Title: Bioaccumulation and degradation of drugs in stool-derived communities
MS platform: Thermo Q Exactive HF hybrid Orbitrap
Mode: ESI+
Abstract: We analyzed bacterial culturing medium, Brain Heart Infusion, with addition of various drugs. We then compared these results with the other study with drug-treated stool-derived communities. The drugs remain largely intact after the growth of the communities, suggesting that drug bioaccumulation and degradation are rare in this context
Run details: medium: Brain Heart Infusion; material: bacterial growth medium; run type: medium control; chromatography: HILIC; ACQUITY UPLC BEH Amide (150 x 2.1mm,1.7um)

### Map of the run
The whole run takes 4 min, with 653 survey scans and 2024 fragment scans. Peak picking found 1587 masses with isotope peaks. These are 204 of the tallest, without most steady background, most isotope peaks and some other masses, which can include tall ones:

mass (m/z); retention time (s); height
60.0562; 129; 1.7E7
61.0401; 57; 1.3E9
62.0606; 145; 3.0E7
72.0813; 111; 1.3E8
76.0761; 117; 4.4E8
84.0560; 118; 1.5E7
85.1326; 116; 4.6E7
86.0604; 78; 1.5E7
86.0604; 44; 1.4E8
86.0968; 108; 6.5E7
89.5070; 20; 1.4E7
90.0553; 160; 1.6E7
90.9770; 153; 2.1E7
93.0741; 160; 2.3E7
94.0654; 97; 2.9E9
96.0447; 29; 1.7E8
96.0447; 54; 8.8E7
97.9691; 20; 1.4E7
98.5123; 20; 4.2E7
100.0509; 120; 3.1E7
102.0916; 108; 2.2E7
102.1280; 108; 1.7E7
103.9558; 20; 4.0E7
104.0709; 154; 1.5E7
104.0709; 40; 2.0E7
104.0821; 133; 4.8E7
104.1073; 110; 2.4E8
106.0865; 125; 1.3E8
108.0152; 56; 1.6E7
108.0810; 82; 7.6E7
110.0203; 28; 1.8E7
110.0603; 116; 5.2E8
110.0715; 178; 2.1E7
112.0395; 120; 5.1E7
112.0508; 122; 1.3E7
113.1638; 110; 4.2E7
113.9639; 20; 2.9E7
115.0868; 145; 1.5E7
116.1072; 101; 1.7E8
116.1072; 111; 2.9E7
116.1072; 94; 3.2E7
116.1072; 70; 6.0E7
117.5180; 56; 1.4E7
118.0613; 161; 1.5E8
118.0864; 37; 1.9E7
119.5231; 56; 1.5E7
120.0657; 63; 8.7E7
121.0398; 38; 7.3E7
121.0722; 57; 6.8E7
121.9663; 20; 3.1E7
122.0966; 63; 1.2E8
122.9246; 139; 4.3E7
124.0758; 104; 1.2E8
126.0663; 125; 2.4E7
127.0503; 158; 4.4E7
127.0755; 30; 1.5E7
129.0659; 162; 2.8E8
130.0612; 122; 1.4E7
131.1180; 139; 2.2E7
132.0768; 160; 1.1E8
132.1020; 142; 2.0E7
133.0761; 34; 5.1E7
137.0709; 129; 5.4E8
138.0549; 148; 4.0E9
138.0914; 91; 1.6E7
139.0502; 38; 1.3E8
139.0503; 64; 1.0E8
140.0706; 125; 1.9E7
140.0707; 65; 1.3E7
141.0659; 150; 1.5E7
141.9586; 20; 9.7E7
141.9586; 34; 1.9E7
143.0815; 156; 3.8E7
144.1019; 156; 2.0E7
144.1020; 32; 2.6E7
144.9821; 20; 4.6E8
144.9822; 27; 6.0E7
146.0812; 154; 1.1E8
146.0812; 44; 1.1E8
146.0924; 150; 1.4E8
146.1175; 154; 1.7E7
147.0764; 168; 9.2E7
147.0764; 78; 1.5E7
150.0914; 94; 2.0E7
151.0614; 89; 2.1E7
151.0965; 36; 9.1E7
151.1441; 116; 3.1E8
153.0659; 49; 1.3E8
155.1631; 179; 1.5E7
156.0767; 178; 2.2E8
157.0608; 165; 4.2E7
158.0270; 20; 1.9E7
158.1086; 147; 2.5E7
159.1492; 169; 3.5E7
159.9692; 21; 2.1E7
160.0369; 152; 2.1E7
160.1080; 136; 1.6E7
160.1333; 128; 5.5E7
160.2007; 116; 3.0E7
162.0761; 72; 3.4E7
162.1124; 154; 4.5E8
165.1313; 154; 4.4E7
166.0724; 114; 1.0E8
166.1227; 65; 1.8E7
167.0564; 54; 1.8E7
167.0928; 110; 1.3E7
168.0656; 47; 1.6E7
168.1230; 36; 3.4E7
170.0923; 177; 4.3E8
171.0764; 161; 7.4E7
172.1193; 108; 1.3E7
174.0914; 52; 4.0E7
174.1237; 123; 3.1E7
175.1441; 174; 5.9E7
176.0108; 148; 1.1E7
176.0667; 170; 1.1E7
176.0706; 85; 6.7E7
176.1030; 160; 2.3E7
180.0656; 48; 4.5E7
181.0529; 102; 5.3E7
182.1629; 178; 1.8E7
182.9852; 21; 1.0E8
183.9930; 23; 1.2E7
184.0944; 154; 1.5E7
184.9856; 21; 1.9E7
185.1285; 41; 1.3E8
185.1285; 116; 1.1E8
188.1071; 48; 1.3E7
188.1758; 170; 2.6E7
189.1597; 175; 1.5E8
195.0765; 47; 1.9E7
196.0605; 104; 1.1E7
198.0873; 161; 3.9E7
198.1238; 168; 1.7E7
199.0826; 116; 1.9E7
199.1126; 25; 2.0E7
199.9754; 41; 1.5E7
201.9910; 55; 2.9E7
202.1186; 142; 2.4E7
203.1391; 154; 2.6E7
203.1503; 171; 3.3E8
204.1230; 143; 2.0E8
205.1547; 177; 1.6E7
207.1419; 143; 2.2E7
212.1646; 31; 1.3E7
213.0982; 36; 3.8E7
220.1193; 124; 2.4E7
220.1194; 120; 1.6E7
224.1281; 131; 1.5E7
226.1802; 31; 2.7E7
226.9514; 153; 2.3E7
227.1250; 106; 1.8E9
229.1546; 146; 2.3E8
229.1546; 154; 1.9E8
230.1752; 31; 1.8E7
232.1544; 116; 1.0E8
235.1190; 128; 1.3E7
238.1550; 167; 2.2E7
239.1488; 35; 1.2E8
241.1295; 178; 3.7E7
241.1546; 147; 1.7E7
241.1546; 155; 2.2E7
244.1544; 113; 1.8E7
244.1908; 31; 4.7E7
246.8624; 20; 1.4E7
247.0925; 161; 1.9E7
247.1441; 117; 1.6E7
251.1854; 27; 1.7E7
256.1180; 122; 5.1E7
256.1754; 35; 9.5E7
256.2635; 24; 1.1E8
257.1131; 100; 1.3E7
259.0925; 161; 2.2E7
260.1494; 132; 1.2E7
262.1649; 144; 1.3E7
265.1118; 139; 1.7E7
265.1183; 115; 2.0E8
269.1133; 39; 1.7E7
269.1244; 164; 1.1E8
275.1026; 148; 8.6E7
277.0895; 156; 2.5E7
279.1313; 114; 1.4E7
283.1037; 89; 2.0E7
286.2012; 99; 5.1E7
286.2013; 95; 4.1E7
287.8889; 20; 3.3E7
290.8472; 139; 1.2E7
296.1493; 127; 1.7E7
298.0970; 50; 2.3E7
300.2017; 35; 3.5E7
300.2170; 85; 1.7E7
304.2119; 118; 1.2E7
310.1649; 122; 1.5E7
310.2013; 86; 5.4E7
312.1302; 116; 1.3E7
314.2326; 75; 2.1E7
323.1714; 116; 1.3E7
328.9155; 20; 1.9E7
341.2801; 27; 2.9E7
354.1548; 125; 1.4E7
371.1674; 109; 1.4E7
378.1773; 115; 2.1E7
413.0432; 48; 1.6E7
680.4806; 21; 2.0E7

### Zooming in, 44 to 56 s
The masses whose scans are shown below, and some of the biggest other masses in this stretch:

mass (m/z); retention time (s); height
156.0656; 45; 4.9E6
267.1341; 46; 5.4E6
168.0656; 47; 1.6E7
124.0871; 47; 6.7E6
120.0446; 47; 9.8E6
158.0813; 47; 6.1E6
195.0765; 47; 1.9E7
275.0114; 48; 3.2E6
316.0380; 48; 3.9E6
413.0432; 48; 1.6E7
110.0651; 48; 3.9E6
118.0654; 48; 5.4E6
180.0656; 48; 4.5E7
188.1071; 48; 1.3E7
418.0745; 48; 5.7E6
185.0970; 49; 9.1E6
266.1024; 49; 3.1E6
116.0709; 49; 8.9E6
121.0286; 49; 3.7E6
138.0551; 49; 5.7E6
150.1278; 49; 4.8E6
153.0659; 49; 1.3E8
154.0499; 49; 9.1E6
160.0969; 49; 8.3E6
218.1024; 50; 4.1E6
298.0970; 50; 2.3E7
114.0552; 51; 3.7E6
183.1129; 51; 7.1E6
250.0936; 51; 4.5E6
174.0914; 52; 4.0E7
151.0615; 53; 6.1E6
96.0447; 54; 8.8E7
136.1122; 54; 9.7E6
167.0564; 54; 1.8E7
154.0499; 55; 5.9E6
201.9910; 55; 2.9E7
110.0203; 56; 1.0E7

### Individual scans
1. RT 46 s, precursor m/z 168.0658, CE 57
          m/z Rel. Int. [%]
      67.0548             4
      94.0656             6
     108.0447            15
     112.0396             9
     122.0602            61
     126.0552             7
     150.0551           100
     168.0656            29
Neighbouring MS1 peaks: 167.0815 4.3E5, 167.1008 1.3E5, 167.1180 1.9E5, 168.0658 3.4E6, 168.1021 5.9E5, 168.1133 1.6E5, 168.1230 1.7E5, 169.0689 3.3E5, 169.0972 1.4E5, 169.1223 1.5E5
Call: C8H10NO3+; most likely C8H9NO3 as [M+H]+. No structure assigned. (p = 0.98).
Chance of each structure for C8H9NO3 [M+H]+:
- 32% Pyridoxal, Cc1ncc(CO)c(C=O)c1O
- 6% 3-(5-hydroxy-2-pyridinyl)propanoic acid, O=C(O)CCc1ccc(O)cn1
- 6% 3-(3-hydroxy-2-pyridinyl)propanoic acid, O=C(O)CCc1ncccc1O
- 56% other
Assigned peaks:
- m/z 168.0656 precursor
- m/z 150.0551 C8H8NO2+
- m/z 126.0552 C6H8NO2+
- m/z 122.0602 C7H8NO+
- m/z 112.0396 C5H6NO2+
- m/z 108.0447 C6H6NO+
- m/z 94.0656 C6H8N+
- m/z 67.0548 C5H7+

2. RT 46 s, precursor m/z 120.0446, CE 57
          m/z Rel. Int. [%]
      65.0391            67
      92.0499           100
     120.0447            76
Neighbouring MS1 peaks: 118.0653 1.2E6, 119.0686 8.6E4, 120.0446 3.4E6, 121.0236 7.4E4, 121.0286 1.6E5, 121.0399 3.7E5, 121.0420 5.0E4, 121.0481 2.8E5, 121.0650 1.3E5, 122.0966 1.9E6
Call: Composition C7H6NO+; not identified further. Possibly formed in the source. (p = 1.00).
Assigned peaks:
- m/z 120.0447 precursor
- m/z 92.0499 C6H6N+
- m/z 65.0391 C5H5+

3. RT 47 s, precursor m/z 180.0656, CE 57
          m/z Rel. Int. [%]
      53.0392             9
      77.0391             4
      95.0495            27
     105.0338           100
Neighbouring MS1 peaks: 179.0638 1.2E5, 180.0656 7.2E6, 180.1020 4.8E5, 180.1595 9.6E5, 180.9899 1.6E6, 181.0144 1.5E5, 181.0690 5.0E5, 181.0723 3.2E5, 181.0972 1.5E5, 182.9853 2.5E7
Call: Composition C9H10NO3+; not identified further. (p = 1.00). Class: Benzene and substituted derivatives.
Assigned peaks:
- m/z 105.0338 C7H5O+
- m/z 95.0495 C6H7O+
- m/z 77.0391 C6H5+
- m/z 53.0392 C4H5+

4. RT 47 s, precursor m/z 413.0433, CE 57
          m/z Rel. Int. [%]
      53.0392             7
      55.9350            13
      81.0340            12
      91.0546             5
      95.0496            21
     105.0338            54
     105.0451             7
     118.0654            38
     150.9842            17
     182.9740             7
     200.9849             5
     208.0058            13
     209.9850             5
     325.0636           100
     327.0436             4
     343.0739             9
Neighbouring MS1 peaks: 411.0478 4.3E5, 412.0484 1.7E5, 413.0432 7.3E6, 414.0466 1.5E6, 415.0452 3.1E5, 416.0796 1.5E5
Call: Reads as iron adduct ion (FeC18H17N2O6+). (p = 0.65)

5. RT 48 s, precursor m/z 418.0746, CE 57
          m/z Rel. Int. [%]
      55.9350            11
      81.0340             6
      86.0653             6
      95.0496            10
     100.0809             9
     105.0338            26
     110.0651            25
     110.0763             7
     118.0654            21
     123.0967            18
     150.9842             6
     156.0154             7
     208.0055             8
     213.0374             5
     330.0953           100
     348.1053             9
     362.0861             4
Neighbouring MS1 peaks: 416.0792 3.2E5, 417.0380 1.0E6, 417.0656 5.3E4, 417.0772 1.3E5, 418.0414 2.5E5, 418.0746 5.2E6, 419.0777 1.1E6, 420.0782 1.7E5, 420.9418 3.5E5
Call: By mass alone: 118.0654 C8H8N+, 95.0496 C6H7O+, 81.0340 C5H5O+.

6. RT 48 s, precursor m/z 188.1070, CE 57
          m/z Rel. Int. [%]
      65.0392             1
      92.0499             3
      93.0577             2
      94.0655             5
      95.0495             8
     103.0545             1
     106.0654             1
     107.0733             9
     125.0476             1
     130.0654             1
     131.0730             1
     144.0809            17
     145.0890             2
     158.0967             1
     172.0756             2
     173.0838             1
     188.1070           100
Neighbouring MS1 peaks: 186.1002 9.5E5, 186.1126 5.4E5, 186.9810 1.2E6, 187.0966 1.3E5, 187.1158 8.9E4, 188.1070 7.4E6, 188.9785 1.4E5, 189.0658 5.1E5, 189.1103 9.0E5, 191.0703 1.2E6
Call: Composition C12H14NO+; not identified further. (p = 0.95).
Assigned peaks:
- m/z 188.1070 precursor
- m/z 172.0756 C11H10NO+
- m/z 158.0967 C11H12N+
- m/z 144.0809 C10H10N+
- m/z 130.0654 C9H8N+
- m/z 107.0733 C7H9N+•
- m/z 106.0654 C7H8N+
- m/z 103.0545 C8H7+
- m/z 95.0495 C6H7O+
- m/z 94.0655 C6H8N+
- m/z 93.0577 C6H7N+•
- m/z 92.0499 C6H6N+
- m/z 65.0392 C5H5+

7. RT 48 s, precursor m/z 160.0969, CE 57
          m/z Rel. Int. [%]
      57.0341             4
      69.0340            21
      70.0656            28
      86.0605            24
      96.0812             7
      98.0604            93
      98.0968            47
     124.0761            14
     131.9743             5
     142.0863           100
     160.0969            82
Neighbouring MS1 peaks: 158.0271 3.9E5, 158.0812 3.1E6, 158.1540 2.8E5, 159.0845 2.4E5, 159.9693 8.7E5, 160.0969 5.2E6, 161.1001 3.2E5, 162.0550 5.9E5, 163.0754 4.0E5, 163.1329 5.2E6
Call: Composition C7H14NO3+; not identified further. (p = 1.00).
Assigned peaks:
- m/z 160.0969 precursor
- m/z 142.0863 C7H12NO2+
- m/z 124.0761 C7H10NO+
- m/z 98.0968 C6H12N+
- m/z 98.0604 C5H8NO+
- m/z 96.0812 C6H10N+
- m/z 86.0605 C4H8NO+
- m/z 70.0656 C4H8N+
- m/z 69.0340 C4H5O+
- m/z 57.0341 C3H5O+

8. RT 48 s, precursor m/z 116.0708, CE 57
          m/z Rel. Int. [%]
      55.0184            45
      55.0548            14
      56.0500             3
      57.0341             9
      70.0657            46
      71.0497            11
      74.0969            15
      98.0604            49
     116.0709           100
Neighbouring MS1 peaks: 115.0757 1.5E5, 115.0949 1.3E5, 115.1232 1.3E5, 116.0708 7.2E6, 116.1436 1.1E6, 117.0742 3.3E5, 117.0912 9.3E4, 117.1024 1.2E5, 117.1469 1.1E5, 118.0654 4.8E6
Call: C5H10NO2+; most likely C5H9NO2 as [M+H]+. No structure assigned. (p = 0.97).
Chance of each structure for C5H9NO2 [M+H]+:
- 40% Proline, O=C(O)C1CCCN1
- 6% 4-aminopent-4-enoic acid, C=C(N)CCC(=O)O
- 4% 3-hydroxypiperidin-2-one, O=C1NCCCC1O
- 50% other
Assigned peaks:
- m/z 116.0709 precursor
- m/z 98.0604 C5H8NO+
- m/z 71.0497 C4H7O+
- m/z 70.0657 C4H8N+
- m/z 57.0341 C3H5O+
- m/z 56.0500 C3H6N+
- m/z 55.0548 C4H7+
- m/z 55.0184 C3H3O+

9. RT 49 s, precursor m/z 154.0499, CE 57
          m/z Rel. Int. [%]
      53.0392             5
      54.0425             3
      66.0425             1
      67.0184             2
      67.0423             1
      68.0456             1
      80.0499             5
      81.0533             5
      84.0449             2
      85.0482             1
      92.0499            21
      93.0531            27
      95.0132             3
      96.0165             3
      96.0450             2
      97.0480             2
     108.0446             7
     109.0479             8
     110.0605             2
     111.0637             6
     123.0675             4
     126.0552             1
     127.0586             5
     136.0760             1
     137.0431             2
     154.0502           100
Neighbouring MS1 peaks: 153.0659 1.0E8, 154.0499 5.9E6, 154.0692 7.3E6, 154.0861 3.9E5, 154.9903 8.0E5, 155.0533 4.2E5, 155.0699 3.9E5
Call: C7H8NO3+; most likely C7H7NO3 as [M+H]+. No structure assigned. The spectrum may be mixed.

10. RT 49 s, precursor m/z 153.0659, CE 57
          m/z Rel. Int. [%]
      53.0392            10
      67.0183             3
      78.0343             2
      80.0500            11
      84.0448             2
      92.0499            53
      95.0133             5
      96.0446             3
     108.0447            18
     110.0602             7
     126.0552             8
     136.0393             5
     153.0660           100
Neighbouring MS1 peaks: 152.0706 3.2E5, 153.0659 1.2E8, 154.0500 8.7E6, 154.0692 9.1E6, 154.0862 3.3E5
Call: C7H8N2O2, [M+H]+: Cn1ccc(=O)c(C(=N)O)c1 or an isomer (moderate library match).
Assigned peaks:
- m/z 153.0660 precursor
- m/z 136.0393 C7H6NO2+
- m/z 108.0447 C6H6NO+
- m/z 95.0133 C5H3O2+
- m/z 92.0499 C6H6N+
- m/z 84.0448 C4H6NO+
- m/z 80.0500 C5H6N+
- m/z 78.0343 C5H4N+
- m/z 67.0183 C4H3O+
- m/z 53.0392 C4H5+

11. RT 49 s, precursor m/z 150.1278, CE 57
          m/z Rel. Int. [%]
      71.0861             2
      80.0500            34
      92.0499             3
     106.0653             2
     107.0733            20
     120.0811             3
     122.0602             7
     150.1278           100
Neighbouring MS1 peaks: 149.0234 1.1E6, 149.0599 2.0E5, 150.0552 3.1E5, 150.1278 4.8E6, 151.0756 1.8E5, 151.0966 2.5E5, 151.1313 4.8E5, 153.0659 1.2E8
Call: Composition C10H16N+; not identified further. (p = 0.99).
Assigned peaks:
- m/z 150.1278 precursor
- m/z 120.0811 C8H10N+
- m/z 107.0733 C7H9N+•
- m/z 106.0653 C7H8N+
- m/z 92.0499 C6H6N+
- m/z 80.0500 C5H6N+
- m/z 71.0861 C5H11+

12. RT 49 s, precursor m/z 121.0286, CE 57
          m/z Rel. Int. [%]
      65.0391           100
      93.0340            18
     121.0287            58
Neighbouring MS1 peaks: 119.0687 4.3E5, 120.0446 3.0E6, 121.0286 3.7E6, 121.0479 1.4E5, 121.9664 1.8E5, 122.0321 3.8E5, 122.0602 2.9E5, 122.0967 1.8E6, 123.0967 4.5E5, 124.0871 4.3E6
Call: Composition C7H5O2+; not identified further. (p = 0.97).
Assigned peaks:
- m/z 121.0287 precursor
- m/z 93.0340 C6H5O+
- m/z 65.0391 C5H5+

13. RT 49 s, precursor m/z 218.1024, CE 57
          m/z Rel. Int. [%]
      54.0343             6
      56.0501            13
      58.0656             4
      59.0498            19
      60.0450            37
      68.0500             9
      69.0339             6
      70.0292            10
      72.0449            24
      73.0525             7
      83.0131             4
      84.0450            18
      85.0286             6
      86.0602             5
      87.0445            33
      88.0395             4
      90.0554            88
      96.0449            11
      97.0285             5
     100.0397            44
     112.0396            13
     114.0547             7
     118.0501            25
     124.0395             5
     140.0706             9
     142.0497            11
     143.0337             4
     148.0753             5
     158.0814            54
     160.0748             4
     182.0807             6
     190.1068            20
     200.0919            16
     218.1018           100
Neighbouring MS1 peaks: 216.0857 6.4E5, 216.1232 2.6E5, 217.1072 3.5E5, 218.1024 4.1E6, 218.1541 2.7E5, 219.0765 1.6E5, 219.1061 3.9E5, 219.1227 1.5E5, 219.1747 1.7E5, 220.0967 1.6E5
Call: Composition C9H16NO5+; not identified further. (p = 0.98).
Assigned peaks:
- m/z 218.1018 precursor
- m/z 200.0919 C9H14NO4+
- m/z 158.0814 C7H12NO3+
- m/z 143.0337 C6H7O4+
- m/z 142.0497 C6H8NO3+
- m/z 140.0706 C7H10NO2+
- m/z 124.0395 C6H6NO2+
- m/z 118.0501 C4H8NO3+
- m/z 114.0547 C5H8NO2+
- m/z 112.0396 C5H6NO2+
- m/z 100.0397 C4H6NO2+
- m/z 97.0285 C5H5O2+
- m/z 96.0449 C5H6NO+
- m/z 90.0554 C3H8NO2+
- m/z 88.0395 C3H6NO2+
- m/z 87.0445 C4H7O2+
- m/z 86.0602 C4H8NO+
- m/z 85.0286 C4H5O2+
- m/z 84.0450 C4H6NO+
- m/z 83.0131 C4H3O2+
- m/z 72.0449 C3H6NO+
- m/z 70.0292 C3H4NO+
- m/z 69.0339 C4H5O+
- m/z 68.0500 C4H6N+
- m/z 60.0450 C2H6NO+
- m/z 59.0498 C3H7O+
- m/z 58.0656 C3H8N+
- m/z 56.0501 C3H6N+
- m/z 54.0343 C3H4N+

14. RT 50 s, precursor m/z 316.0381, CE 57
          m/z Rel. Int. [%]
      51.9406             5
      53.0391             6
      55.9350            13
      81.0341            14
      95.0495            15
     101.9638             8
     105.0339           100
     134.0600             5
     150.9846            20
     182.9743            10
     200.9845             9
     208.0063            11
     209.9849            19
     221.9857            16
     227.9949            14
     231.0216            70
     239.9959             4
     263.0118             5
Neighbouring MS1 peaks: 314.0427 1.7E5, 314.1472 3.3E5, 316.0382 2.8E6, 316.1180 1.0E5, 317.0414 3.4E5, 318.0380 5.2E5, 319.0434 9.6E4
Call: Candidate ion formulas, none certain: C11H8F2N3O6+, score 0.17. By mass alone: 95.0495 C6H7O+, 81.0341 C5H5O+, 53.0391 C4H5+.

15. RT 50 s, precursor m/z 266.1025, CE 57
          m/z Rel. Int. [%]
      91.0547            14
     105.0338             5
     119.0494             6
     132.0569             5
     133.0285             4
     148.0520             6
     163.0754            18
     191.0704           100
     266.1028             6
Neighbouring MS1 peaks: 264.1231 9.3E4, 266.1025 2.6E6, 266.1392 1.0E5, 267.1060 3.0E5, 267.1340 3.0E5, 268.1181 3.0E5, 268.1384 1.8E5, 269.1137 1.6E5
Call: Tentative composition C13H16NO5+. The call may need more than this one scan. (p = 0.60).
Assigned peaks:
- m/z 266.1028 precursor
- m/z 191.0704 C11H11O3+
- m/z 163.0754 C10H11O2+
- m/z 133.0285 C8H5O2+
- m/z 119.0494 C8H7O+
- m/z 105.0338 C7H5O+
- m/z 91.0547 C7H7+

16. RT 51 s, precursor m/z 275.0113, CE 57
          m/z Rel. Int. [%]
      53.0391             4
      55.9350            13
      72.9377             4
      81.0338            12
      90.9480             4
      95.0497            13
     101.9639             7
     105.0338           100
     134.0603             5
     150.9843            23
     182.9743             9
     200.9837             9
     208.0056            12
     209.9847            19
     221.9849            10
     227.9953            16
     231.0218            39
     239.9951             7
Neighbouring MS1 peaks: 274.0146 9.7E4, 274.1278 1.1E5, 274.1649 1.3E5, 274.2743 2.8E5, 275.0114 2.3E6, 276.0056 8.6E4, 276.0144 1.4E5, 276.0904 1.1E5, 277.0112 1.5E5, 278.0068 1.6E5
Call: Neutral losses: CO2 to 231.0218.

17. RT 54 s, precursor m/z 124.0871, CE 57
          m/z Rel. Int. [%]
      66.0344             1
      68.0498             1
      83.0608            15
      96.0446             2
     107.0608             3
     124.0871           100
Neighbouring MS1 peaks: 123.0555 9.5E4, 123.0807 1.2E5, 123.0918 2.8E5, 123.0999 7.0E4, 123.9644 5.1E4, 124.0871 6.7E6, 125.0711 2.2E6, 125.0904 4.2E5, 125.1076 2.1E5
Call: Composition C6H10N3+; not identified further. (p = 0.99).
Assigned peaks:
- m/z 124.0871 precursor
- m/z 107.0608 C6H7N2+
- m/z 83.0608 C4H7N2+
- m/z 68.0498 C4H6N+
- m/z 66.0344 C4H4N+

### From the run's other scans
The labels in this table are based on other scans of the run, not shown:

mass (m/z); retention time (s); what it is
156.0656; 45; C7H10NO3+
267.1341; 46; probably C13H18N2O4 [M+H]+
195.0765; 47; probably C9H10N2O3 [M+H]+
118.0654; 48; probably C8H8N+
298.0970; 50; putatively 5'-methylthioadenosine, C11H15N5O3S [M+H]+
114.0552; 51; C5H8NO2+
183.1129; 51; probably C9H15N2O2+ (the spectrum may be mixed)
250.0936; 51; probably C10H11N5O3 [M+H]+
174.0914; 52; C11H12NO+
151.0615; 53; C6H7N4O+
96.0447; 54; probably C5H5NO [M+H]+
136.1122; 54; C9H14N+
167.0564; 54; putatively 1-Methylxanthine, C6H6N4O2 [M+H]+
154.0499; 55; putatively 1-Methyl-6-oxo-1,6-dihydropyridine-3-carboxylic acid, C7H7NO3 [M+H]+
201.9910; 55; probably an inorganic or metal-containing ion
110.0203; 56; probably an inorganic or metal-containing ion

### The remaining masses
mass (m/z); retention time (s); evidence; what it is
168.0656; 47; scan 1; probably C8H9NO3 [M+H]+
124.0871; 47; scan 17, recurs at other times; C6H10N3+ (perhaps background, or a peak's tail)
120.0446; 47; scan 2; C7H6NO+
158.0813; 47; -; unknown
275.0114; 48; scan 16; unknown
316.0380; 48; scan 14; unknown
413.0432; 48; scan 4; probably an iron adduct ion
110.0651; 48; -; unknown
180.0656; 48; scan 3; C9H10NO3+
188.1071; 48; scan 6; C12H14NO+
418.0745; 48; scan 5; unknown
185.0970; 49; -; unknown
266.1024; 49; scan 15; tentatively C13H16NO5+
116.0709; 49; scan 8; probably C5H9NO2 [M+H]+
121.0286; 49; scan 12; C7H5O2+
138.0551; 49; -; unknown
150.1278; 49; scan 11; C10H16N+
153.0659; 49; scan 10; tentatively Cn1ccc(=O)c(C(=N)O)c1 or an isomer, C7H8N2O2 [M+H]+
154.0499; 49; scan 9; probably C7H7NO3 [M+H]+ (the spectrum may be mixed)
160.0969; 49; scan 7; C7H14NO3+
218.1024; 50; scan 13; C9H16NO5+